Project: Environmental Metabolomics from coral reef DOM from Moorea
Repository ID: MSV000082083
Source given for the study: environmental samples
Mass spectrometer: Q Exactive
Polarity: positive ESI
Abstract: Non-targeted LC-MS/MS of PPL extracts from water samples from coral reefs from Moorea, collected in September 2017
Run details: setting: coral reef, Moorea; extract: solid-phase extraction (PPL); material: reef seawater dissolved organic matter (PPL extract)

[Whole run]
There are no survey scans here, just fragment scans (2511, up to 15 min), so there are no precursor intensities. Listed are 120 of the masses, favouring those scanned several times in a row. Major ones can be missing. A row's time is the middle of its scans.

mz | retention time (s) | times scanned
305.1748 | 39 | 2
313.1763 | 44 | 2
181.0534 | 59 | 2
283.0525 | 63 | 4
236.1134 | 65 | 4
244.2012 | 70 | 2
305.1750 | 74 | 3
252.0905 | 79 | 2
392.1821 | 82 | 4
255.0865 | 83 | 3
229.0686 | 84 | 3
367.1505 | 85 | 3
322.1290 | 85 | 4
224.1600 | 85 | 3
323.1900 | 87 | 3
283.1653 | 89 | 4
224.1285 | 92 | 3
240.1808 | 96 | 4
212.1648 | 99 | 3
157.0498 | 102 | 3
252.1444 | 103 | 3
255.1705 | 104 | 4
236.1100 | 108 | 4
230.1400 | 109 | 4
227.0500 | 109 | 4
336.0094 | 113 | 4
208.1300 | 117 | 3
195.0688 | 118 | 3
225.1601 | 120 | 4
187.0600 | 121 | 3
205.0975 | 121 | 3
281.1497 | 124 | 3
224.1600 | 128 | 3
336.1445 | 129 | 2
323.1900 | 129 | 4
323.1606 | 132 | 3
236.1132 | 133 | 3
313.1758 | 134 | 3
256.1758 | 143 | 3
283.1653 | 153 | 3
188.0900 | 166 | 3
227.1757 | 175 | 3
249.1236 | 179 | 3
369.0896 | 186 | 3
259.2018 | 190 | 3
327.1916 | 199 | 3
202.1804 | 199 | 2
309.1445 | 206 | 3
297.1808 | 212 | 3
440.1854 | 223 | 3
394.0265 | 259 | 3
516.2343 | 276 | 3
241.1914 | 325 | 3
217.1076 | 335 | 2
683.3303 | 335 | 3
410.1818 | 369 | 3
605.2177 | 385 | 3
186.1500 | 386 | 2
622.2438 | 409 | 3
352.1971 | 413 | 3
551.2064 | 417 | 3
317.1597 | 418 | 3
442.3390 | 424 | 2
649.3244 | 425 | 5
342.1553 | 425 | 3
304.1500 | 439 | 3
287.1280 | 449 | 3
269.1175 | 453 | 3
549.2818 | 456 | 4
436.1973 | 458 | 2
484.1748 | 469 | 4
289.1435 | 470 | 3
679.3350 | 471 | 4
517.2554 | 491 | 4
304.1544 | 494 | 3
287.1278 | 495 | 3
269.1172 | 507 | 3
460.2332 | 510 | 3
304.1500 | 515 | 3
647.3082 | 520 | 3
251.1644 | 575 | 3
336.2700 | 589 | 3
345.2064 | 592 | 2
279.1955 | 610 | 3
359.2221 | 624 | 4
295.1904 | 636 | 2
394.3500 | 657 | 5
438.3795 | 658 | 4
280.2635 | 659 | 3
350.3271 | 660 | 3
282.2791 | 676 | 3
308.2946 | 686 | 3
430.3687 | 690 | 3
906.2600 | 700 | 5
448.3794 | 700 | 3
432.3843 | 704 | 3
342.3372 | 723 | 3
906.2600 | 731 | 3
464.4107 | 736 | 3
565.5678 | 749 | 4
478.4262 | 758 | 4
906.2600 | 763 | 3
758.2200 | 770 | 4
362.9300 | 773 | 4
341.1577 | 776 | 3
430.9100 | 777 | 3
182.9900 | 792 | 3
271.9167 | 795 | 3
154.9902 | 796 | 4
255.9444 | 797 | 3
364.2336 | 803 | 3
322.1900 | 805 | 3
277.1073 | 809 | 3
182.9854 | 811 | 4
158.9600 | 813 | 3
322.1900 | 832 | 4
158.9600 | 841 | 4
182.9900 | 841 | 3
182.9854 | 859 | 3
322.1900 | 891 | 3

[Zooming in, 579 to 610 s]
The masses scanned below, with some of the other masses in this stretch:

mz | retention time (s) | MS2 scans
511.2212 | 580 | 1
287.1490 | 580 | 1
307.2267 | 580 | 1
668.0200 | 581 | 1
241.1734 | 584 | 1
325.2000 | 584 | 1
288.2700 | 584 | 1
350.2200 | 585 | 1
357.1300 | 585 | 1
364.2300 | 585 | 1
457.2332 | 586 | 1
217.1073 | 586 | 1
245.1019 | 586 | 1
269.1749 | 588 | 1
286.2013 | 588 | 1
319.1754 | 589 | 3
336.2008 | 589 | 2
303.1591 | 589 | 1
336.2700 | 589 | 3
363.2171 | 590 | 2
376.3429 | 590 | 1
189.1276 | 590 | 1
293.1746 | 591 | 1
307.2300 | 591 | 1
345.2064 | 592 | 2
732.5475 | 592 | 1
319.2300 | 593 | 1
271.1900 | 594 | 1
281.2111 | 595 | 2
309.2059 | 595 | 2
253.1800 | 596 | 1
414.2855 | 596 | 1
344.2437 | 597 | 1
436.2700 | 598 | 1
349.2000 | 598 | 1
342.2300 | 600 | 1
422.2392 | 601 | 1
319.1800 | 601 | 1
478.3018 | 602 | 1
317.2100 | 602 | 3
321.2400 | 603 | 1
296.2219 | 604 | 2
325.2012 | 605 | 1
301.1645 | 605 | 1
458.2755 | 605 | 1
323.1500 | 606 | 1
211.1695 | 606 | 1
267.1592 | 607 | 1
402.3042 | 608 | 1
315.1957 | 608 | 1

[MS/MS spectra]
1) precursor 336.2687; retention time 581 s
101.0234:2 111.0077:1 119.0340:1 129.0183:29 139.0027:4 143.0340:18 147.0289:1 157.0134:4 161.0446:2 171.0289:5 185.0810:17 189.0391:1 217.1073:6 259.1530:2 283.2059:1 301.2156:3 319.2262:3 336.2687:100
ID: Small ions: 101.0234 C4H5O3+. Formula: undetermined. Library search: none.

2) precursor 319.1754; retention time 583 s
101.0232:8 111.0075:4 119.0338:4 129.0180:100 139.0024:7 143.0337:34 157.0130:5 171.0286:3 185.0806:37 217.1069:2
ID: C15H27O7+; most likely C15H26O7 as [M+H]+. No structure assigned. Likely class: Carboxylic acids and derivatives.
Structure candidates for C15H26O7 [M+H]+, most likely first: CCCCOC(=O)CC(O)(CC(=O)OCCCC)C(=O)OC (in silico) (12%) | CCCCOC(=O)CC(O)(CC(=O)OC)C(=O)OCCCC (in silico) (7%) | CCCCOC(CC(=O)OC)(CC(=O)OCCC)C(=O)OC (3%) | something else (78%)
Peak assignments: 101.0232: C4H5O3+ | 129.0180: C5H5O4+ | 143.0337: C6H7O4+ | 157.0130: C6H5O5+ | 185.0806: C9H13O4+

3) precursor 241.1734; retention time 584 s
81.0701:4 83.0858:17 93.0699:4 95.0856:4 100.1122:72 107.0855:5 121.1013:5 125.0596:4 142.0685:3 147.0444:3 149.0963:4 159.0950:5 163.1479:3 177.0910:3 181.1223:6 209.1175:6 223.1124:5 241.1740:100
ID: [M+H]+ of C13H24N2S; a weak lead is N,N'-Dicyclohexylthiourea, S=C(NC1CCCCC1)NC1CCCCC1 or something close to it. Likely class: Thioureas.
Structure candidates for C13H24N2S [M+H]+, most likely first: N,N'-Dicyclohexylthiourea, S=C(NC1CCCCC1)NC1CCCCC1 (41%) | something else (59%)
Peak assignments: 81.0701: C6H9+ | 83.0858: C6H11+ | 93.0699: C7H9+ | 95.0856: C7H11+ | 100.1122: C6H14N+ | 107.0855: C8H11+ | 121.1013: C9H13+ | 142.0685: C7H12NS+ (loss of C6H13N) | 159.0950: C7H15N2S+ (loss of C6H10) | 163.1479: C12H19+ (loss of CH6N2S) | 241.1740: C13H25N2S+ (precursor)

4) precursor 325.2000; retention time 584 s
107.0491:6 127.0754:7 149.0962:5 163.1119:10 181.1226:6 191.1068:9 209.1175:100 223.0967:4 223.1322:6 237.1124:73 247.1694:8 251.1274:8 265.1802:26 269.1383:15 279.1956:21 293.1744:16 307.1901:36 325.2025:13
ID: C18H29O5+; most likely C18H28O5 as [M+H]+. No structure assigned.
Peak assignments: 107.0491: C7H7O+ | 127.0754: C7H11O2+ | 149.0962: C10H13O+ | 163.1119: C11H15O+ | 181.1226: C11H17O2+ | 191.1068: C12H15O2+ | 209.1175: C12H17O3+ | 223.0967: C12H15O4+ | 223.1322: C13H19O3+ | 237.1124: C13H17O4+ (loss of C5H12O) | 247.1694: C16H23O2+ (loss of C2H6O3) | 251.1274: C14H19O4+ (loss of C4H10O) | 265.1802: C16H25O3+ (loss of C2H4O2) | 269.1383: C14H21O5+ (loss of C4H8) | 279.1956: C17H27O3+ (loss of CH2O2) | 293.1744: C17H25O4+ (loss of CH4O) | 307.1901: C18H27O4+ (loss of H2O) | 325.2025: C18H29O5+ (precursor)

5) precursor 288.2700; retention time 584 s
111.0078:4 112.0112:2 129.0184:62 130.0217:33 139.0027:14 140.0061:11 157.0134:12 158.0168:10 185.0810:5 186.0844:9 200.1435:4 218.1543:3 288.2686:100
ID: Formula: undetermined. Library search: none.

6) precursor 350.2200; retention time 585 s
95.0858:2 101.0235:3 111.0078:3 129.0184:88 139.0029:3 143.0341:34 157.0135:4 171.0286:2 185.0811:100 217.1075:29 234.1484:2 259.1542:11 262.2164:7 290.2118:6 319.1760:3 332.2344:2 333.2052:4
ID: Small ions: 143.0341 C6H7O4+, 129.0184 C5H5O4+. Formula: undetermined. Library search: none.

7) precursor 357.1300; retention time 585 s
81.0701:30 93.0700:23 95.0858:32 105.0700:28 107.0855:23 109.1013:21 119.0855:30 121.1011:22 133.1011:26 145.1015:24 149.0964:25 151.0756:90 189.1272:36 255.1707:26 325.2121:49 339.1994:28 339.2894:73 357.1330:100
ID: Ion formula probably C15H26KO7+. Another ion of the same compound would help confirm this.
Peak assignments: 81.0701: C6H9+ | 93.0700: C7H9+ | 95.0858: C7H11+ | 105.0700: C8H9+ | 107.0855: C8H11+ | 109.1013: C8H13+ | 119.0855: C9H11+ | 121.1011: C9H13+ | 133.1011: C10H13+ | 145.1015: C11H13+ | 149.0964: C10H13O+ | 151.0756: C9H11O2+ | 189.1272: C13H17O+ | 357.1330: C15H26KO7+ (precursor)

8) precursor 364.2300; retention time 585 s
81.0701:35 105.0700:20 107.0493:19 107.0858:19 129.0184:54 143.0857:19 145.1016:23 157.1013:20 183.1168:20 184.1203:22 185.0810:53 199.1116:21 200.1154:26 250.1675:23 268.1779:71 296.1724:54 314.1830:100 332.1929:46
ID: Small ions: 157.1013 C12H13+, 145.1016 C11H13+, 143.0857 C11H11+, 129.0184 C5H5O4+, 107.0858 C8H11+, 107.0493 C7H7O+, 105.0700 C8H9+, 81.0701 C6H9+. Formula: undetermined. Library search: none.

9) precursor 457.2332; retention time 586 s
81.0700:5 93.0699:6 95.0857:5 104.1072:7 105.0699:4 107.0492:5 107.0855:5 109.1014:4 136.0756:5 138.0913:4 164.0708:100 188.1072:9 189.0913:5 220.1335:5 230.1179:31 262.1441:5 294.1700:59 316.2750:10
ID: Ion formula probably C25H33N2O6+.
Structure candidates for C25H32N2O6 [M+H]+, most likely first: Vindoline, CCC12C=CCN3CCC4(c5ccc(OC)cc5N(C)C4C(O)(C(=O)OC)C1OC(C)=O)C32 (24%) | COC1=C2CC(C)=CCCCCCC(OC(N)=O)CC=CC=C(C)C(=O)NC(=CC1=O)C2=O (3%) | something else (73%)
Peak assignments: 81.0700: C6H9+ | 93.0699: C7H9+ | 95.0857: C7H11+ | 104.1072: C5H14NO+ | 105.0699: C8H9+ | 107.0492: C7H7O+ | 107.0855: C8H11+ | 109.1014: C8H13+ | 136.0756: C8H10NO+ | 138.0913: C8H12NO+ | 164.0708: C9H10NO2+ | 188.1072: C12H14NO+ | 189.0913: C12H13O2+ | 220.1335: C13H18NO2+ | 230.1179: C14H16NO2+ | 262.1441: C15H20NO3+ | 294.1700: C16H24NO4+

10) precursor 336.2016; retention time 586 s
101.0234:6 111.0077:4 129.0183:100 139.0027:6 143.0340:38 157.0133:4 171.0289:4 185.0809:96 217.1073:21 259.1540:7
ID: C15H30NO7+; most likely C15H26O7 as [M+NH4]+. No structure assigned. Likely class: Carboxylic acids and derivatives.
Structure candidates for C15H26O7 [M+NH4]+, most likely first: CCCCOC(=O)CC(O)(CC(=O)OCCCC)C(=O)OC (in silico) (8%) | CCCCOC(=O)CC(O)(CC(=O)OC)C(=O)OCCCC (in silico) (4%) | something else (88%)
Peak assignments: 101.0234: C4H5O3+ | 111.0077: C5H3O3+ | 129.0183: C5H5O4+ | 143.0340: C6H7O4+ | 217.1073: C10H17O5+ | 259.1540: C13H23O5+ (loss of C2H7NO2)

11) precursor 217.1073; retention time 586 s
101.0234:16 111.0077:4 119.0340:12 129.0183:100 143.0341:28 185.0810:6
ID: Ion formula probably C10H17O5+. Likely class: Keto acids and derivatives.
Peak assignments: 101.0234: C4H5O3+ | 119.0340: C4H7O4+ (loss of C6H10O) | 129.0183: C5H5O4+ (loss of C5H12O) | 143.0341: C6H7O4+ (loss of C4H10O) | 185.0810: C9H13O4+ (loss of CH4O)

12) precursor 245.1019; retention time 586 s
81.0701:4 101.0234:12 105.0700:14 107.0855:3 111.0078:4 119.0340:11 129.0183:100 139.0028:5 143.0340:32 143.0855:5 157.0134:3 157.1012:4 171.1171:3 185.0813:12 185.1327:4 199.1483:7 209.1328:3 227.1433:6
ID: Ion formula probably C11H17O6+.
Peak assignments: 101.0234: C4H5O3+ | 105.0700: C8H9+ | 119.0340: C4H7O4+ | 129.0183: C5H5O4+ | 143.0340: C6H7O4+ | 185.0813: C9H13O4+ (loss of C2H4O2)

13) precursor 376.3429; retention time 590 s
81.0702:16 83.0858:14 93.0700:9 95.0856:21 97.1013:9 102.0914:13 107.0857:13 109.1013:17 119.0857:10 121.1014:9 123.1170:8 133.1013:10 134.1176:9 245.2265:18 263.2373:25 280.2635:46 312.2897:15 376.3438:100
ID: C21H46NO4+; most likely C21H46NO4 as [M]+. No structure assigned. This scan alone may not settle the call.
Structure candidates for C21H46NO4 [M]+, most likely first: CCCCCCCCCCCCOCC(O)C[N+](C)(CCO)CCCO (in silico) (13%) | CCCCCCCCCCCCOCC(O)C[N+](CC)(CCO)CCO (3%) | something else (84%)
Peak assignments: 81.0702: C6H9+ | 83.0858: C6H11+ | 93.0700: C7H9+ | 95.0856: C7H11+ | 97.1013: C7H13+ | 102.0914: C5H12NO+ | 107.0857: C8H11+ | 109.1013: C8H13+ | 119.0857: C9H11+ | 121.1014: C9H13+ | 123.1170: C9H15+ | 133.1013: C10H13+ | 134.1176: C6H16NO2+ | 245.2265: C18H29+ | 263.2373: C18H31O+ | 280.2635: C18H34NO+ | 312.2897: C19H38NO2+ | 376.3438: C21H46NO4+ (precursor)

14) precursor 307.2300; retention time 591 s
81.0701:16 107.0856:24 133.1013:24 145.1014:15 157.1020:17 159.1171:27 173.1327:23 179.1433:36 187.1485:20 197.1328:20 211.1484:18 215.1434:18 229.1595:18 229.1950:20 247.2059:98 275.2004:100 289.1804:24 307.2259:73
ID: Small ions: 107.0856 C8H11+, 81.0701 C6H9+. Formula: undetermined. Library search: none.

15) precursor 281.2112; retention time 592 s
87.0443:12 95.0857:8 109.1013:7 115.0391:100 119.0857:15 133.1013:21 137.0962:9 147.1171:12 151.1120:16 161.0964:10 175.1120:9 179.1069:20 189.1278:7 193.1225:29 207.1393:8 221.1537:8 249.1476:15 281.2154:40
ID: Ion formula C17H29O3+; adduct and structure open.
Peak assignments: 87.0443: C4H7O2+ | 95.0857: C7H11+ | 109.1013: C8H13+ | 115.0391: C5H7O3+ | 119.0857: C9H11+ | 133.1013: C10H13+ | 137.0962: C9H13O+ | 147.1171: C11H15+ | 151.1120: C10H15O+ | 179.1069: C11H15O2+ | 193.1225: C12H17O2+ (loss of C5H12O) | 221.1537: C14H21O2+ (loss of C3H8O)

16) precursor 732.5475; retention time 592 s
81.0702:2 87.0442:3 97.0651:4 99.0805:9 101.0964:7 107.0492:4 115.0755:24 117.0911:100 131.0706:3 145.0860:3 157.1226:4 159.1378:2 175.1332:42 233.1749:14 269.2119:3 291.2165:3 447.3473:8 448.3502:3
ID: Likely PPG (12), CC(O)COC(C)COC(C)COC(C)COC(C)COC(C)COC(C)COC(C)COC(C)COC(C)COC(C)COC(C)CO (C36H74O13, [M+NH4]+). Likely class: Organooxygen compounds.
Structure candidates for C36H74O13 [M+NH4]+, most likely first: PPG (12), CC(O)COC(C)COC(C)COC(C)COC(C)COC(C)COC(C)COC(C)COC(C)COC(C)COC(C)COC(C)CO (89%) | something else (11%)
Peak assignments: 97.0651: C6H9O+ | 99.0805: C6H11O+ | 101.0964: C6H13O+ | 107.0492: C7H7O+ | 115.0755: C6H11O2+ | 117.0911: C6H13O2+ | 175.1332: C9H19O3+ | 233.1749: C12H25O4+

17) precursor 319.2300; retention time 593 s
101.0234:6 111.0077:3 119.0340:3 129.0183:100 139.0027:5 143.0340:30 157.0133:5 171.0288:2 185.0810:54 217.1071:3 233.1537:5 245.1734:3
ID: Small ions: 101.0234 C4H5O3+. Formula: undetermined. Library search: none.

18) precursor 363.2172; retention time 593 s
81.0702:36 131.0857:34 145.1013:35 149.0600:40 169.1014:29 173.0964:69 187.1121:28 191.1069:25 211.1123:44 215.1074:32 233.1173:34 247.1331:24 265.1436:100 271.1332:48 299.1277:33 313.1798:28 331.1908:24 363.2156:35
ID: Ion formula C21H31O5+; adduct and structure open.
Peak assignments: 81.0702: C6H9+ | 131.0857: C10H11+ | 145.1013: C11H13+ | 149.0600: C9H9O2+ | 169.1014: C13H13+ | 173.0964: C12H13O+ | 187.1121: C13H15O+ | 191.1069: C12H15O2+ | 215.1074: C14H15O2+ | 233.1173: C14H17O3+ | 247.1331: C15H19O3+ | 265.1436: C15H21O4+ (loss of C6H10O) | 313.1798: C20H25O3+ | 331.1908: C20H27O4+ (loss of CH4O) | 363.2156: C21H31O5+ (precursor)

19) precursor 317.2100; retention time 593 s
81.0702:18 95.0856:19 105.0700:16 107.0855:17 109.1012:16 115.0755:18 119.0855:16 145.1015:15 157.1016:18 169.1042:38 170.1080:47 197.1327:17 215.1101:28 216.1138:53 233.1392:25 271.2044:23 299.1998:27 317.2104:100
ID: Ion formula C20H29O3+; adduct and structure open.
Peak assignments: 81.0702: C6H9+ | 95.0856: C7H11+ | 105.0700: C8H9+ | 107.0855: C8H11+ | 109.1012: C8H13+ | 115.0755: C6H11O2+ | 119.0855: C9H11+ | 145.1015: C11H13+ | 157.1016: C12H13+ | 197.1327: C15H17+ | 216.1138: C14H16O2+• | 317.2104: C20H29O3+ (precursor)

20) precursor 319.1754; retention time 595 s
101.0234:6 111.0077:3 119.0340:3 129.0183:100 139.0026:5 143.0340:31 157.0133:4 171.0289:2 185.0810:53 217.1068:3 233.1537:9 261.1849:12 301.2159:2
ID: C15H27O7+; most likely C15H26O7 as [M+H]+. No structure assigned.
Structure candidates for C15H26O7 [M+H]+, most likely first: CCCCOC(=O)CC(O)(CC(=O)OCCCC)C(=O)OC (in silico) (12%) | CCCCOC(=O)CC(O)(CC(=O)OC)C(=O)OCCCC (in silico) (7%) | CCCCOC(CC(=O)OC)(CC(=O)OCCC)C(=O)OC (3%) | something else (78%)
Peak assignments: 101.0234: C4H5O3+ | 129.0183: C5H5O4+ | 143.0340: C6H7O4+ | 157.0133: C6H5O5+ | 185.0810: C9H13O4+

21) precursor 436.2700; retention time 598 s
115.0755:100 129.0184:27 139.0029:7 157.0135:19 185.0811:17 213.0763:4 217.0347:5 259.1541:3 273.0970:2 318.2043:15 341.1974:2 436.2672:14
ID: Tentative formulas, best first: C24H38NO6+, score 0.83. Assuming C24H38NO6+: fragments: 185.0811 C9H13O4+, 157.0135 C6H5O5+, 129.0184 C5H5O4+, 115.0755 C6H11O2+. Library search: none.

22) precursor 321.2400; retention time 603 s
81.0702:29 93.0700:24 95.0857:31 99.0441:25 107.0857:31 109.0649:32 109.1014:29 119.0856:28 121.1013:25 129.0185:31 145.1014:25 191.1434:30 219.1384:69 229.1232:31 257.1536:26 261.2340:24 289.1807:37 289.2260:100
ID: Small ions: 121.1013 C9H13+, 119.0856 C9H11+, 109.1014 C8H13+, 109.0649 C7H9O+, 107.0857 C8H11+, 99.0441 C5H7O2+, 95.0857 C7H11+, 93.0700 C7H9+, 81.0702 C6H9+. Formula: undetermined. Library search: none.

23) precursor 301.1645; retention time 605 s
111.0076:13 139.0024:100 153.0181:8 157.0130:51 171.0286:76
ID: C15H25O6+; most likely C15H24O6 as [M+H]+. No structure assigned.
Structure candidates for C15H24O6 [M+H]+, most likely first: CCCCOC(=O)C=C(CC(=O)OCCCC)C(=O)OC (in silico) (10%) | CCCCOC(=O)CC(=CC(=O)OC)C(=O)OCCCC (in silico) (6%) | something else (84%)
Peak assignments: 111.0076: C5H3O3+ | 153.0181: C7H5O4+ | 157.0130: C6H5O5+ | 171.0286: C7H7O5+

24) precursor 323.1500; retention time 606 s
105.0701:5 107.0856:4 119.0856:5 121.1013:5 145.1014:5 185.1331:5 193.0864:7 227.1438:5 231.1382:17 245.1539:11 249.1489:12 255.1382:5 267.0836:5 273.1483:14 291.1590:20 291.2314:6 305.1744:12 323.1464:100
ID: Precursor loses C2H2O3 to 249.1489. Small ions: 145.1014 C11H13+, 121.1013 C9H13+, 119.0856 C9H11+, 107.0856 C8H11+, 105.0701 C8H9+. Tentative formulas, best first: C17H23O6+, score 0.26. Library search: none.

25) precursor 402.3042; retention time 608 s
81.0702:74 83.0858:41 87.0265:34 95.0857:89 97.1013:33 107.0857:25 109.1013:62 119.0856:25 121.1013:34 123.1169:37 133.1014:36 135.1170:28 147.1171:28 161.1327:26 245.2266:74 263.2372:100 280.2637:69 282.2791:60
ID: Tentative formulas, best first: C22H44NO3S+, score 0.80. Top candidate: [M+H]+ of C22H43NO3S. Assuming C22H44NO3S+: assigned ions: 282.2791 C18H36NO+, 280.2637 C18H34NO+, 263.2372 C18H31O+, 161.1327 C12H17+, 147.1171 C11H15+, 135.1170 C10H15+, 133.1014 C10H13+, 123.1169 C9H15+, 121.1013 C9H13+, 119.0856 C9H11+, 109.1013 C8H13+, 107.0857 C8H11+, 97.1013 C7H13+, 95.0857 C7H11+, 87.0265 C4H7S+, 83.0858 C6H11+, 81.0702 C6H9+. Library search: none.

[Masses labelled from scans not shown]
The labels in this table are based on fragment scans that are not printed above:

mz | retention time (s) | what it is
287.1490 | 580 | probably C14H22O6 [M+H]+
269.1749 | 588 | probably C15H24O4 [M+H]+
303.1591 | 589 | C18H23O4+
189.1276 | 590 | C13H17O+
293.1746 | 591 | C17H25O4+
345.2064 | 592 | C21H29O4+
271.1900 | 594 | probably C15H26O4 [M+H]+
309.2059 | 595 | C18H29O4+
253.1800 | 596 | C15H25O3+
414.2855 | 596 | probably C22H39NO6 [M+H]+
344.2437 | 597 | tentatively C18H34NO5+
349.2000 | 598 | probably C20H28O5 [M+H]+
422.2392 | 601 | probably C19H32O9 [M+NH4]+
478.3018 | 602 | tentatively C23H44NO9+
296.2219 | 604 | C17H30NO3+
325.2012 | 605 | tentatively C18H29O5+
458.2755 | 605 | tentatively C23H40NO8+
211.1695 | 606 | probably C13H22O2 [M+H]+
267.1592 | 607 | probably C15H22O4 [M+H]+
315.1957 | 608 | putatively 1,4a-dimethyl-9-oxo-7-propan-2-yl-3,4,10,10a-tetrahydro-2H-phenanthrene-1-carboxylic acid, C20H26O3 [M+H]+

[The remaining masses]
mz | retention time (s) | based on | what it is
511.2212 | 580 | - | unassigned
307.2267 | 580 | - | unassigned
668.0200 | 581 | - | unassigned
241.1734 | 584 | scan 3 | tentatively N,N'-Dicyclohexylthiourea or an isomer, C13H24N2S [M+H]+, usually a lab contaminant
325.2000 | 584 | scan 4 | probably C18H28O5 [M+H]+
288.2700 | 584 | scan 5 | unassigned
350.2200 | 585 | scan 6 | unassigned
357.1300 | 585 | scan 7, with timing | probably [M+K]+ of the molecule that gives 336.2008 (C15H26O7)
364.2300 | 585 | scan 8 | unassigned
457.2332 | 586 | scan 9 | tentatively C25H33N2O6+
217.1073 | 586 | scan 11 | tentatively C10H17O5+
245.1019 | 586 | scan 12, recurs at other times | tentatively C11H17O6+ (perhaps background, or a peak's tail)
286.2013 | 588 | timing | probably [M+NH4]+ of the molecule that gives 269.1749 (C15H24O4)
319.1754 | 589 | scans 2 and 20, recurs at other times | probably C15H26O7 [M+H]+ (perhaps background, or a peak's tail)
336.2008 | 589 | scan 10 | probably C15H26O7 [M+NH4]+
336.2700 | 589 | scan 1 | unassigned
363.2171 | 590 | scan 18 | C21H31O5+
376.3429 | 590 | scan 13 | probably C21H46NO4 [M]+
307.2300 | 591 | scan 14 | unassigned
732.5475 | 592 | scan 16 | likely PPG (12), C36H74O13 [M+NH4]+, usually a lab contaminant
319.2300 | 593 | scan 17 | unassigned
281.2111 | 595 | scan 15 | C17H29O3+
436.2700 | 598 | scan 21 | unassigned
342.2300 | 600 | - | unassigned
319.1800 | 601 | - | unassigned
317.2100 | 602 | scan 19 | C20H29O3+
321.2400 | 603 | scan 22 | unassigned
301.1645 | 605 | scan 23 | probably C15H24O6 [M+H]+
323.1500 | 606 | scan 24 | unassigned
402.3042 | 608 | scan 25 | unassigned

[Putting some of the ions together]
- At 588 s, 2 masses probably come from one molecule, C15H24O4: 269.1749 [M+H]+ and 286.2013 [M+NH4]+.
- At 589 s, 2 masses probably come from one molecule, C15H26O7: 336.2008 [M+NH4]+ and 357.1300 [M+K]+.